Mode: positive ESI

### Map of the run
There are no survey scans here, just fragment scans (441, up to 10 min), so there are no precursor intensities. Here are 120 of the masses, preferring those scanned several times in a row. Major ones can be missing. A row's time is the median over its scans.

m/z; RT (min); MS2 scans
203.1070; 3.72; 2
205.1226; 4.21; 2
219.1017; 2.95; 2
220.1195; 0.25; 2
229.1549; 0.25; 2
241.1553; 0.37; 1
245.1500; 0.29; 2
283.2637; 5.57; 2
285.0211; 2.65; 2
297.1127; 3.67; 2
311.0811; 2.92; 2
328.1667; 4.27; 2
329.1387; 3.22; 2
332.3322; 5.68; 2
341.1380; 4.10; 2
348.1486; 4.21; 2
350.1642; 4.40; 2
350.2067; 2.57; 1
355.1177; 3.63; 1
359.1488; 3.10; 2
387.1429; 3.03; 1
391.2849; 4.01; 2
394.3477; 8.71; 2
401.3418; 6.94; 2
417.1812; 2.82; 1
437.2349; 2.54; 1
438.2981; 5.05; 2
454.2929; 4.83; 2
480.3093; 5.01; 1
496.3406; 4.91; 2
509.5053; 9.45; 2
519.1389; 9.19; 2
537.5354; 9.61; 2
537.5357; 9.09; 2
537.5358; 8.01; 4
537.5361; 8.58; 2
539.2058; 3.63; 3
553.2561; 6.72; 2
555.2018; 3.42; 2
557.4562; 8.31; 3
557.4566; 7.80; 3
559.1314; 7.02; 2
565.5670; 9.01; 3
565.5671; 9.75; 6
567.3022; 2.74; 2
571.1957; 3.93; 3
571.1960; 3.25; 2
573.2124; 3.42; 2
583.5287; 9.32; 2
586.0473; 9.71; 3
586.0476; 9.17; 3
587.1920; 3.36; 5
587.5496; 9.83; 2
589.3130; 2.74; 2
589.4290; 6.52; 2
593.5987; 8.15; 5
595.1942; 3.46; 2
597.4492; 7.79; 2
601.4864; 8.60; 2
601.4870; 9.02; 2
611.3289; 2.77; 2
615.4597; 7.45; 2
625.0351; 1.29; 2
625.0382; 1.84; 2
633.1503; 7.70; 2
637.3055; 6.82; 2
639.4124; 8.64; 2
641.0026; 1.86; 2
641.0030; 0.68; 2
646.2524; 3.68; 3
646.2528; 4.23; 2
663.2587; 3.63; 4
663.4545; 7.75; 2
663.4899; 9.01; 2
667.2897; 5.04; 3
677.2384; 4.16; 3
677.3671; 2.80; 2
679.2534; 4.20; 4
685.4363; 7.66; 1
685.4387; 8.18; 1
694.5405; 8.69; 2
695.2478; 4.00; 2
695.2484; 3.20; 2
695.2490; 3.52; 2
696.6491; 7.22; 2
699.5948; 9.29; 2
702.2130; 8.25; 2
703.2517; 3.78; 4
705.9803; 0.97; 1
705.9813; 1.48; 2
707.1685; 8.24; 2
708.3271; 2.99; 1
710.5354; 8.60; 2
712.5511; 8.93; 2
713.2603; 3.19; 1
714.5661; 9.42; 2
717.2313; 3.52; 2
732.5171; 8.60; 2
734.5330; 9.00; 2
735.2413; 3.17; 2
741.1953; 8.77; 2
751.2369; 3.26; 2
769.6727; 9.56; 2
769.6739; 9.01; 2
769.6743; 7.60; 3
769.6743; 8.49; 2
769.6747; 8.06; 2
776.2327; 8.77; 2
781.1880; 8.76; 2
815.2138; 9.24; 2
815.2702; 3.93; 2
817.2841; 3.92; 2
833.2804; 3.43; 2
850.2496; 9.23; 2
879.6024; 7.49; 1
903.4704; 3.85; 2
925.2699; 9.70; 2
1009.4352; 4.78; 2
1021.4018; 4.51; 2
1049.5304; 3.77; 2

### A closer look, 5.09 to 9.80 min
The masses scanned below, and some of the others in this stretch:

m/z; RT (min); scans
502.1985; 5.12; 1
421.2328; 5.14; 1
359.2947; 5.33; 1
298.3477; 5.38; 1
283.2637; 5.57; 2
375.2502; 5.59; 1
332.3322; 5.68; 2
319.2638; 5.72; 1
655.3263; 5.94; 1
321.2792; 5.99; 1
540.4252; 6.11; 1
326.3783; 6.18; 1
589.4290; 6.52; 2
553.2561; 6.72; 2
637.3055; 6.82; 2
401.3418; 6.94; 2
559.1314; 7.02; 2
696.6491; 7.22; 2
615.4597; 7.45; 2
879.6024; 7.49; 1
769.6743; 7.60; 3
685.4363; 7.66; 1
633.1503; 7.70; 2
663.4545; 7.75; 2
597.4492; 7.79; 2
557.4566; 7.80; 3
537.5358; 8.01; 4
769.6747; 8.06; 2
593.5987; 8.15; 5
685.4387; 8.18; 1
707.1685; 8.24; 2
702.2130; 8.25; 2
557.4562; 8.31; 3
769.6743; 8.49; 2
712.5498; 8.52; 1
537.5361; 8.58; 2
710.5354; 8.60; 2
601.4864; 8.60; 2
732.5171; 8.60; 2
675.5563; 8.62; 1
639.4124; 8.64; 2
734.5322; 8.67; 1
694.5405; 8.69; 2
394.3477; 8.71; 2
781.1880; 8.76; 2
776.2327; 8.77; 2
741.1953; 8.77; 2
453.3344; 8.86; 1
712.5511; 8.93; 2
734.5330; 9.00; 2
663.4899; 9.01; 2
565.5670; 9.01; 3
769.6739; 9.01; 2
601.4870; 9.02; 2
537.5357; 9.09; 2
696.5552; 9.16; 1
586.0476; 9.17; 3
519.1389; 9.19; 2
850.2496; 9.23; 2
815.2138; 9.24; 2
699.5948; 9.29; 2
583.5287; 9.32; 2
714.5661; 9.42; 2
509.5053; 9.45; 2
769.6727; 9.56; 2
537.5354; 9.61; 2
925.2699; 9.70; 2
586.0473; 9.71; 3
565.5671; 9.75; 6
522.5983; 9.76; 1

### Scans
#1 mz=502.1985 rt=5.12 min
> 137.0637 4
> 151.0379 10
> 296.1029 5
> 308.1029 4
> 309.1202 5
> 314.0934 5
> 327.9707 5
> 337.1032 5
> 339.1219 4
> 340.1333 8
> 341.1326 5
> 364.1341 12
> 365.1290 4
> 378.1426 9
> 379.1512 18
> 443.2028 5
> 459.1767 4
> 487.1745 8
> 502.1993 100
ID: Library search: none. Formula candidates: C23H33N3NaO6S+, score 0.17.

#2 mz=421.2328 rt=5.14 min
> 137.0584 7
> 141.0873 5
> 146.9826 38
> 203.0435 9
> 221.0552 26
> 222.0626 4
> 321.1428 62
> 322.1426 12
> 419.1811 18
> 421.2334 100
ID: C18H39NaO7P+; most likely C18H39O7P as [M+Na]+. No structure assigned.

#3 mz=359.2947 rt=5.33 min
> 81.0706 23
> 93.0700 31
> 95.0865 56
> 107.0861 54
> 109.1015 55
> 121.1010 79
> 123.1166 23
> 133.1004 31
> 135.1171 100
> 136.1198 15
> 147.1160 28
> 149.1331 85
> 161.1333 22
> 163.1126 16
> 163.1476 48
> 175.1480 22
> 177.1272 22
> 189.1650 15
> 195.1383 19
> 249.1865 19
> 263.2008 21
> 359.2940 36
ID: [M+H-H2O]+ of C24H40O3; best candidate, uncertain: Lithocholic acid, CC(CCC(=O)O)C1CCC2C3CCC4CC(O)CCC4(C)C3CCC12C. Likely class: Steroids and steroid derivatives.
Peak assignments: 359.2940: C24H39O2+ precursor | 263.2008: C17H27O2+ | 195.1383: C12H19O2+ | 177.1272: C12H17O+ | 175.1480: C13H19+ | 163.1476: C12H19+ | 163.1126: C11H15O+ | 161.1333: C12H17+ | 149.1331: C11H17+ | 147.1160: C11H15+ | 135.1171: C10H15+ | 133.1004: C10H13+ | 123.1166: C9H15+ | 121.1010: C9H13+ | 109.1015: C8H13+ | 107.0861: C8H11+ | 95.0865: C7H11+ | 93.0700: C7H9+ | 81.0706: C6H9+
Structure candidates for C24H40O3 [M+H-H2O]+, most likely first: Lithocholic acid, CC(CCC(=O)O)C1CCC2C3CCC4CC(O)CCC4(C)C3CCC12C, p=0.60 | CC(CCC(=O)O)C1CCC2C3CCC4CCCC(O)C4(C)C3CCC12C, p=0.04 | 7alpha-Hydroxy-5beta-cholan-24-oic Acid, CC(CCC(=O)O)C1CCC2C3C(O)CC4CCCCC4(C)C3CCC12C, p=0.03 | other, p=0.33

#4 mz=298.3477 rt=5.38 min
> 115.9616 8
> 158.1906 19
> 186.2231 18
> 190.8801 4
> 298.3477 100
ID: Best ion formula, uncertain: C20H44N+.

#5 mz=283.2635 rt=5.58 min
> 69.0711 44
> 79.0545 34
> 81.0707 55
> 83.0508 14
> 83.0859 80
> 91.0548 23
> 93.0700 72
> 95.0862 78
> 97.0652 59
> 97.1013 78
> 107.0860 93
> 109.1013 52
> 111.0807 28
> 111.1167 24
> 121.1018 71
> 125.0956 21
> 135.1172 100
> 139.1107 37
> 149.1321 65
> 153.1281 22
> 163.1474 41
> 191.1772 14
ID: C18H35O2+; most likely C18H34O2 as [M+H]+. No structure assigned. Likely class: Fatty Acyls.
Peak assignments: 153.1281: C10H17O+ | 149.1321: C11H17+ | 135.1172: C10H15+ | 125.0956: C8H13O+ | 121.1018: C9H13+ | 111.1167: C8H15+ | 111.0807: C7H11O+ | 109.1013: C8H13+ | 107.0860: C8H11+ | 97.1013: C7H13+ | 97.0652: C6H9O+ | 95.0862: C7H11+ | 93.0700: C7H9+ | 91.0548: C7H7+ | 83.0859: C6H11+ | 81.0707: C6H9+ | 79.0545: C6H7+

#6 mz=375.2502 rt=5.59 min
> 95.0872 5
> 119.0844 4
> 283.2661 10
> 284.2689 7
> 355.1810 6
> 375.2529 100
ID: The ion is C21H36NaO4+. Another ion of the same compound would help confirm this.

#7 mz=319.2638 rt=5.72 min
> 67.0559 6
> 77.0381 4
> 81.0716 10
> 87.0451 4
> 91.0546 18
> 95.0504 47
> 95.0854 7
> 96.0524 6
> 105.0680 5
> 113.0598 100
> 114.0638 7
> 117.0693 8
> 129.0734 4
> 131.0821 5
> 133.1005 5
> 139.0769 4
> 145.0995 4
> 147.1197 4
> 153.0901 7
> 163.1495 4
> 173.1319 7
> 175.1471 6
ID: The ion is C21H35O2+. This scan alone may not settle the call.
Peak assignments: 173.1319: C13H17+ | 133.1005: C10H13+ | 117.0693: C9H9+ | 113.0598: C6H9O2+ | 95.0854: C7H11+ | 91.0546: C7H7+ | 87.0451: C4H7O2+ | 77.0381: C6H5+

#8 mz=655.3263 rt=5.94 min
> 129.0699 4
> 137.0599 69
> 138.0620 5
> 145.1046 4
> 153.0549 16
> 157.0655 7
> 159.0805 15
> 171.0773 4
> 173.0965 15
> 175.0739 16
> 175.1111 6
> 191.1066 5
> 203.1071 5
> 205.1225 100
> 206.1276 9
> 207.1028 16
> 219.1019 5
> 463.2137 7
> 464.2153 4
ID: Best ion formula, uncertain: C40H47O8+.
Peak assignments: 219.1019: C13H15O3+ | 205.1225: C13H17O2+ | 203.1071: C13H15O2+ | 191.1066: C12H15O2+ | 175.1111: C12H15O+ | 173.0965: C12H13O+ | 159.0805: C11H11O+ | 157.0655: C11H9O+ | 153.0549: C8H9O3+ | 137.0599: C8H9O2+
Structure candidates for C40H46O8 [M+H]+, most likely first: CCCc1cc(OC)c2c(c1)C(C)C(c1cc(OC)c(O)c(-c3cc(C4Oc5c(OC)cc(CCC)cc5C4C)cc(OC)c3O)c1)O2, p=0.18 | Argenteane, COc1cc(CC(C)C(C)Cc2ccc3c(c2)OCO3)cc(-c2cc(CC(C)C(C)Cc3ccc4c(c3)OCO4)cc(OC)c2O)c1O, p=0.06 | other, p=0.76

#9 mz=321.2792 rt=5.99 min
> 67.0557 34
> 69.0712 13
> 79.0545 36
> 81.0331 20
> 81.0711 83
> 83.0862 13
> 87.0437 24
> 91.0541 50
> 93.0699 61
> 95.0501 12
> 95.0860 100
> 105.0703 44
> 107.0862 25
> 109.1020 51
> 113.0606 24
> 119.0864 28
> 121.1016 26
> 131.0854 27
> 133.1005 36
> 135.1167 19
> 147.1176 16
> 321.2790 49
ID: Tentatively the lipid FA 21:3 (C21H36O2, [M+H]+).
Peak assignments: 321.2790: C21H37O2+ precursor | 147.1176: C11H15+ | 135.1167: C10H15+ | 133.1005: C10H13+ | 131.0854: C10H11+ | 121.1016: C9H13+ | 119.0864: C9H11+ | 113.0606: C6H9O2+ | 109.1020: C8H13+ | 107.0862: C8H11+ | 105.0703: C8H9+ | 95.0860: C7H11+ | 95.0501: C6H7O+ | 93.0699: C7H9+ | 91.0541: C7H7+ | 87.0437: C4H7O2+ | 83.0862: C6H11+ | 81.0331: C5H5O+ | 79.0545: C6H7+

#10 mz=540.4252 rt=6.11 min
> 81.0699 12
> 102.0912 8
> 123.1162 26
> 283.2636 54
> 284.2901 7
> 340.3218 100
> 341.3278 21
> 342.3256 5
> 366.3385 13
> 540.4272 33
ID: C31H58NO6+; most likely C31H57NO6 as [M+H]+. No structure assigned. Likely class: Fatty Acyls.
Peak assignments: 540.4272: C31H58NO6+ precursor | 340.3218: C21H42NO2+ | 283.2636: C18H35O2+ | 123.1162: C9H15+ | 102.0912: C5H12NO+ | 81.0699: C6H9+
Structure candidates for C31H57NO6 [M+H]+, most likely first: CCCCCCCCCCCCCCCC(=O)OCCN1C(C)(C)CC(OC(=O)CCC(=O)O)CC1(C)C (in silico), p=0.23 | other, p=0.77

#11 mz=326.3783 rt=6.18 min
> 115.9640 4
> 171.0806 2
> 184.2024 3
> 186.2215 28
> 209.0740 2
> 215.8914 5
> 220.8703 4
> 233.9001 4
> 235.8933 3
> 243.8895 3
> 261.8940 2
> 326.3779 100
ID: [M]+ of C22H48N; a weak lead is Didecyl-dimethylammonium, CCCCCCCCCC[N+](C)(C)CCCCCCCCCC or something close to it. Likely class: Organonitrogen compounds.
Peak assignments: 326.3779: C22H48N+ precursor | 186.2215: C12H28N+

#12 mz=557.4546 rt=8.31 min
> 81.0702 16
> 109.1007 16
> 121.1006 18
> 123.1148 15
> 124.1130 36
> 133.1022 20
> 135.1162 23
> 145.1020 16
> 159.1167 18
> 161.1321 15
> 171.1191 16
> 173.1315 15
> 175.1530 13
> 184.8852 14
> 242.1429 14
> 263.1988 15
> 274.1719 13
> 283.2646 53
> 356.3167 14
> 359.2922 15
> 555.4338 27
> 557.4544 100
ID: Best ion formula, uncertain: C36H61O4+. This scan alone may not settle the call.

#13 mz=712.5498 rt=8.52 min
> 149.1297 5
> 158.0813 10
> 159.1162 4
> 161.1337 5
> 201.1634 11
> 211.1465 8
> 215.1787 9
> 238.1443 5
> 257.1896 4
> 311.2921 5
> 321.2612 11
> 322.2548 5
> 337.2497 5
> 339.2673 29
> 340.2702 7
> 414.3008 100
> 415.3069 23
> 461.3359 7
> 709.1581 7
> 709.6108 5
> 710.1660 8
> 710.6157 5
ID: C44H74NO6+; most likely C44H73NO6 as [M+H]+. No structure assigned. This scan alone may not settle the call.
Peak assignments: 414.3008: C26H40NO3+ | 257.1896: C18H25O+ | 238.1443: C13H20NO3+ | 215.1787: C16H23+ | 201.1634: C15H21+ | 159.1162: C12H15+ | 158.0813: C7H12NO3+
Structure candidates for C44H73NO6 [M+H]+, most likely first: CCCCCC=CCC=CCCCCCCCC(=O)OC1CCC2(C)C(CCC3C2CC(O)C2(C)C(C(C)CCC(=O)NCC(=O)O)CCC32)C1, p=0.28 | other, p=0.72

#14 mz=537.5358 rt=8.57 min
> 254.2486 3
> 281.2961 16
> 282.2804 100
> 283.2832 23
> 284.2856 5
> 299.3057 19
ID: The ion is C34H69N2O2+.

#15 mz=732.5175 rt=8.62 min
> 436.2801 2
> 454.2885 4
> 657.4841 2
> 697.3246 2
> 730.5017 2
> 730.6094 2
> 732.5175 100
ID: Best ion formula, uncertain: C39H75NO9P+. This scan alone may not settle the call.

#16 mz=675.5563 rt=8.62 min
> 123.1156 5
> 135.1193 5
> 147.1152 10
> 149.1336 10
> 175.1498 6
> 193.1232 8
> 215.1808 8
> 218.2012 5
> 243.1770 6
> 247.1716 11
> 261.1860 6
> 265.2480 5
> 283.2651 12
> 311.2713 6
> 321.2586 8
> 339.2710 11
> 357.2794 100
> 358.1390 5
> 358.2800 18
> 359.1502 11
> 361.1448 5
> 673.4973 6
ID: C42H75O6+; most likely C42H74O6 as [M+H]+. No structure assigned. This scan alone may not settle the call.
Peak assignments: 357.2794: C24H37O2+ | 321.2586: C24H33+ | 261.1860: C17H25O2+ | 193.1232: C12H17O2+ | 149.1336: C11H17+
Structure candidates for C42H74O6 [M+H]+, most likely first: CCCCCCC(O)CCCCCCCCCCC(=O)OC1CCC2(C)C(CCC3C2CC(O)C2(C)C(C(C)CCC(=O)O)CCC32)C1 (in silico), p=0.06 | CCCCCCC(O)CCCCCCCCCCC(=O)OC1CCC2(C)C(C1)CC(O)C1C2CCC2(C)C(C(C)CCC(=O)O)CCC12 (in silico), p=0.04 | other, p=0.90

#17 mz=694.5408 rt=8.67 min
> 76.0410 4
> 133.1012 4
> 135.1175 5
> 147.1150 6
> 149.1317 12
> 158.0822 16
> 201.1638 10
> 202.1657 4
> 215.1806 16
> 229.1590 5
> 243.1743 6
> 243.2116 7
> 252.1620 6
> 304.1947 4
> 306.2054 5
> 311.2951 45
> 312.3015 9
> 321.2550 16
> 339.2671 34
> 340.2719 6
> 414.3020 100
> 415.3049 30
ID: Best ion formula, uncertain: C44H72NO5+. This scan alone may not settle the call.
Peak assignments: 414.3020: C26H40NO3+ | 311.2951: C20H39O2+ | 243.2116: C18H27+ | 243.1743: C17H23O+ | 229.1590: C16H21O+ | 201.1638: C15H21+ | 158.0822: C7H12NO3+ | 149.1317: C11H17+ | 135.1175: C10H15+ | 133.1012: C10H13+

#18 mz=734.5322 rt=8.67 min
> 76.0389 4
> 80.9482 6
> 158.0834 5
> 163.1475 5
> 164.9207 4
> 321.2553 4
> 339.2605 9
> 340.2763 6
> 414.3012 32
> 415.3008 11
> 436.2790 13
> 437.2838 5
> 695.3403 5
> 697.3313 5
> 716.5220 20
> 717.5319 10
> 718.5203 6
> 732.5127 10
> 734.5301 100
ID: [M+Na]+ of C44H73NO6; a weak lead is CCCCCC=CCC=CCCCCCCCC(=O)OC1CCC2(C)C(CCC3C2CC(O)C2(C)C(C(C)CCC(=O)NCC(=O)O)CCC32)C1 or something close to it. Likely class: Steroids and steroid derivatives. This scan alone may not settle the call.
Peak assignments: 734.5301: C44H73NNaO6+ precursor | 717.5319: C44H72NNaO5+• | 716.5220: C44H71NNaO5+ | 414.3012: C26H40NO3+ | 340.2763: C24H36O+• | 163.1475: C12H19+ | 76.0389: C2H6NO2+

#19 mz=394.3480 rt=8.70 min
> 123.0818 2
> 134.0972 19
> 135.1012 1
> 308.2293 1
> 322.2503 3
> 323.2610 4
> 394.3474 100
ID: Likely DODPA, CC(C)(C)CC(C)(C)c1ccc(Nc2ccc(C(C)(C)CC(C)(C)C)cc2)cc1 (C28H43N, [M+H]+). Likely class: Benzene and substituted derivatives.
Peak assignments: 394.3474: C28H44N+ precursor | 323.2610: C23H33N+• | 134.0972: C9H12N+
Structure candidates for C28H43N [M+H]+, most likely first: DODPA, CC(C)(C)CC(C)(C)c1ccc(Nc2ccc(C(C)(C)CC(C)(C)C)cc2)cc1, p=0.70 | CCCCCC(C)(C)c1ccc(Nc2ccc(C(C)(C)CCCCC)cc2)cc1, p=0.12 | CCC(C)(C)C(C)(C)c1ccc(Nc2ccc(C(C)(C)C(C)(C)CC)cc2)cc1, p=0.04 | other, p=0.14

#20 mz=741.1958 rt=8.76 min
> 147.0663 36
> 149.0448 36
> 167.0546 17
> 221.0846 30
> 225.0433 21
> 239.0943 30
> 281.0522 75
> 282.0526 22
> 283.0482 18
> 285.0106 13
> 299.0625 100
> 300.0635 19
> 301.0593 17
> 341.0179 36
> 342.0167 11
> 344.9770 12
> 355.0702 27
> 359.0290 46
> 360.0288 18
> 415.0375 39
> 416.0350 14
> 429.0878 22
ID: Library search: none. Formula: undetermined. By mass alone: 149.0448 C5H9O5+, 147.0663 C7H7N4+.

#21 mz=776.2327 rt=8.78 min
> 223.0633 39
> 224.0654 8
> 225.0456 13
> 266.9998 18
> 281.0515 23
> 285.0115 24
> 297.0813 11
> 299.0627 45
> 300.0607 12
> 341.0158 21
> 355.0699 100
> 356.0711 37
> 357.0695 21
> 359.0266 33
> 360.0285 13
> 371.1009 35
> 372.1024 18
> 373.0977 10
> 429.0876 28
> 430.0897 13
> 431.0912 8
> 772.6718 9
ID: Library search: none. Formula: undetermined.

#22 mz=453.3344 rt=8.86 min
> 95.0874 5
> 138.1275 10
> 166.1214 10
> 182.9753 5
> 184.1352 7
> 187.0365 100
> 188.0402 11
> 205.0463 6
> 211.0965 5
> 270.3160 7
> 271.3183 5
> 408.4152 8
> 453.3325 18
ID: Best ion formula, uncertain: C28H46NaO3+. Another ion of the same compound would help confirm this.
Peak assignments: 453.3325: C28H46NaO3+ precursor | 187.0365: C9H8NaO3+

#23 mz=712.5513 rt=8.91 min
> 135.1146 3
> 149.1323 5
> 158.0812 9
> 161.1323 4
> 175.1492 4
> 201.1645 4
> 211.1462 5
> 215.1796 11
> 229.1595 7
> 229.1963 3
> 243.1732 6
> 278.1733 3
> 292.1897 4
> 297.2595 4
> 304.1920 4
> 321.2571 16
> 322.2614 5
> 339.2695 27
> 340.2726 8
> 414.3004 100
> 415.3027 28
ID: [M+H]+ of C44H73NO6; a weak lead is CCCCCC=CCC=CCCCCCCCC(=O)OC1CCC2(C)C(CCC3C2CC(O)C2(C)C(C(C)CCC(=O)NCC(=O)O)CCC32)C1 or something close to it. Likely class: Steroids and steroid derivatives.
Peak assignments: 414.3004: C26H40NO3+ | 339.2695: C24H35O+ | 321.2571: C24H33+ | 304.1920: C18H26NO3+ | 229.1595: C16H21O+ | 215.1796: C16H23+ | 161.1323: C12H17+ | 158.0812: C7H12NO3+ | 149.1323: C11H17+

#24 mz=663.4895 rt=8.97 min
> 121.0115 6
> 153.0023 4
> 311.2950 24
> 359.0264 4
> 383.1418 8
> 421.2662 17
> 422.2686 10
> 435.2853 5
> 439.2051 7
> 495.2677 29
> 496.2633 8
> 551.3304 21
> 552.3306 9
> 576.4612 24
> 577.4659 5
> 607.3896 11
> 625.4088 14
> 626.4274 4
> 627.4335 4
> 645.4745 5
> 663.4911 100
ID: Best ion formula, uncertain: C36H68N2NaO7+.

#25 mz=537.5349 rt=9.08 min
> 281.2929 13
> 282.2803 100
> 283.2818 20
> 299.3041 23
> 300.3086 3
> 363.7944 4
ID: [M+H]+ of C34H68N2O2; a weak lead is N-[2-(hexadecanoylamino)ethyl]hexadecanamide, CCCCCCCCCCCCCCCC(=O)NCCNC(=O)CCCCCCCCCCCCCCC or something close to it. Likely class: Fatty Acyls.
Peak assignments: 282.2803: C18H36NO+

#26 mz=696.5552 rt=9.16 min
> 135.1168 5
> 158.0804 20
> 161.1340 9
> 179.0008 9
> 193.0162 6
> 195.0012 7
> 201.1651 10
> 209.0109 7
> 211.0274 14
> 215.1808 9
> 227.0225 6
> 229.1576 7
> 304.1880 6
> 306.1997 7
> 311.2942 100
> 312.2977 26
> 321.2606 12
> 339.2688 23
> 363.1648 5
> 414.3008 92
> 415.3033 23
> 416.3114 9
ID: Best ion formula, uncertain: C44H74NO5+.
Peak assignments: 414.3008: C26H40NO3+ | 339.2688: C24H35O+ | 311.2942: C20H39O2+ | 158.0804: C7H12NO3+ | 135.1168: C10H15+

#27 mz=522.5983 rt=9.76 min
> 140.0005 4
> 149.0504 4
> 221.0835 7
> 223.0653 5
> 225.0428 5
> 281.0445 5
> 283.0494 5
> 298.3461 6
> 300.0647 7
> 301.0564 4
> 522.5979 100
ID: Best ion formula, uncertain: C36H76N+. This scan alone may not settle the call.

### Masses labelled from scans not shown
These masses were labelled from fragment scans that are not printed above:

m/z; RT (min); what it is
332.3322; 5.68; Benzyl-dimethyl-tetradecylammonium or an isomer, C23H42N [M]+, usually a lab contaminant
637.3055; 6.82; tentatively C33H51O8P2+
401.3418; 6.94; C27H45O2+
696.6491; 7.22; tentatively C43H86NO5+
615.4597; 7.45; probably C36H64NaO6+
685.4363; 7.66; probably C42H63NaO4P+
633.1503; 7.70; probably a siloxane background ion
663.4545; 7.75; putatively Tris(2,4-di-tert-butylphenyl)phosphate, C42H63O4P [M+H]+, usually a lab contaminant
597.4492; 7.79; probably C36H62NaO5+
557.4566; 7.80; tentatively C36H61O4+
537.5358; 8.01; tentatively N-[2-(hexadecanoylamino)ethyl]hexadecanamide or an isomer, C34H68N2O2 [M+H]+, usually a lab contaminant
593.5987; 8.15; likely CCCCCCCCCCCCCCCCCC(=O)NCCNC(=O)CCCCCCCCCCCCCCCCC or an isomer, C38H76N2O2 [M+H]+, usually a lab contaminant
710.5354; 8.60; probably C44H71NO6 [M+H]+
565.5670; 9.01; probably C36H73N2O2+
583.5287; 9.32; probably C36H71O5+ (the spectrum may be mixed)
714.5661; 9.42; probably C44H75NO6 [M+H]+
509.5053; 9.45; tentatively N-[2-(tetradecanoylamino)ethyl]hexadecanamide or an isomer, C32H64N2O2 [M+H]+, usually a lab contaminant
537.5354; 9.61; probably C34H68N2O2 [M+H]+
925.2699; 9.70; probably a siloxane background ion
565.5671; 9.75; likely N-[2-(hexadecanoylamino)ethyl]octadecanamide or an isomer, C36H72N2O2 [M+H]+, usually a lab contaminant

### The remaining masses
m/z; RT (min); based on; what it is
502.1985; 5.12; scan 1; no label
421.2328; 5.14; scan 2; probably C18H39O7P [M+Na]+
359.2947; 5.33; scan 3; tentatively Lithocholic acid, C24H40O3 [M+H-H2O]+
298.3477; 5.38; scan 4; tentatively C20H44N+
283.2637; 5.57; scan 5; probably C18H34O2 [M+H]+
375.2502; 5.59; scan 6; probably C21H36NaO4+
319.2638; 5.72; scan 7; probably C21H35O2+
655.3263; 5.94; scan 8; tentatively C40H47O8+
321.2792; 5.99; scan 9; tentatively FA 21:3, C21H36O2 [M+H]+
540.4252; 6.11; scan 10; probably C31H57NO6 [M+H]+
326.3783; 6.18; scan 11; tentatively Didecyl-dimethylammonium or an isomer, C22H48N [M]+, usually a lab contaminant
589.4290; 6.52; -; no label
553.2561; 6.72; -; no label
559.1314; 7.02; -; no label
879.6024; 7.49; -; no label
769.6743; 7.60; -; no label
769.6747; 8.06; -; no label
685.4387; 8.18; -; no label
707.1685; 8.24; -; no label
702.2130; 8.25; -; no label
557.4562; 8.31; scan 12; tentatively C36H61O4+
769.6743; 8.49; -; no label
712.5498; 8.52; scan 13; probably C44H73NO6 [M+H]+
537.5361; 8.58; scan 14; probably C34H69N2O2+
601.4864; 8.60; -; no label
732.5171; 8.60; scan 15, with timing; tentatively C39H75NO9P+, though it may just be [M+Na]+ of the molecule that gives 710.5354 (C44H71NO6)
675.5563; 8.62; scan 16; probably C42H74O6 [M+H]+
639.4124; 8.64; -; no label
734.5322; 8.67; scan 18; tentatively CCCCCC=CCC=CCCCCCCCC(=O)OC1CCC2(C)C(CCC3C2CC(O)C2(C)C(C(C)CCC(=O)NCC(=O)O)CCC32)C1 or an isomer, C44H73NO6 [M+Na]+
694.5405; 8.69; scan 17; tentatively C44H72NO5+
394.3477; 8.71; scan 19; likely DODPA, C28H43N [M+H]+, usually a lab contaminant
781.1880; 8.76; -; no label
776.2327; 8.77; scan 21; no label
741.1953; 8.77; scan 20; no label
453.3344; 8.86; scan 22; tentatively C28H46NaO3+
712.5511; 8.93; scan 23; tentatively CCCCCC=CCC=CCCCCCCCC(=O)OC1CCC2(C)C(CCC3C2CC(O)C2(C)C(C(C)CCC(=O)NCC(=O)O)CCC32)C1 or an isomer, C44H73NO6 [M+H]+
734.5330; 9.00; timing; probably [M+Na]+ of the molecule that gives 712.5511 (C44H73NO6)
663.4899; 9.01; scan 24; tentatively C36H68N2NaO7+
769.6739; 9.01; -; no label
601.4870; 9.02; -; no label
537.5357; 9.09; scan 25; tentatively N-[2-(hexadecanoylamino)ethyl]hexadecanamide or an isomer, C34H68N2O2 [M+H]+, usually a lab contaminant
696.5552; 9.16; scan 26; tentatively C44H74NO5+
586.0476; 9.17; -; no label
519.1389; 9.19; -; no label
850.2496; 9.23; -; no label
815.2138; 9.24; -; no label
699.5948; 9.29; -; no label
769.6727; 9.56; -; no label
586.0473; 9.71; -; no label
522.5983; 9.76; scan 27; tentatively C36H76N+

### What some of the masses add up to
- At 8.93 min, 2 masses probably come from one molecule, tentatively CCCCCC=CCC=CCCCCCCCC(=O)OC1CCC2(C)C(CCC3C2CC(O)C2(C)C(C(C)CCC(=O)NCC(=O)O)CCC32)C1 or an isomer (C44H73NO6): 712.5511 [M+H]+ and 734.5330 [M+Na]+.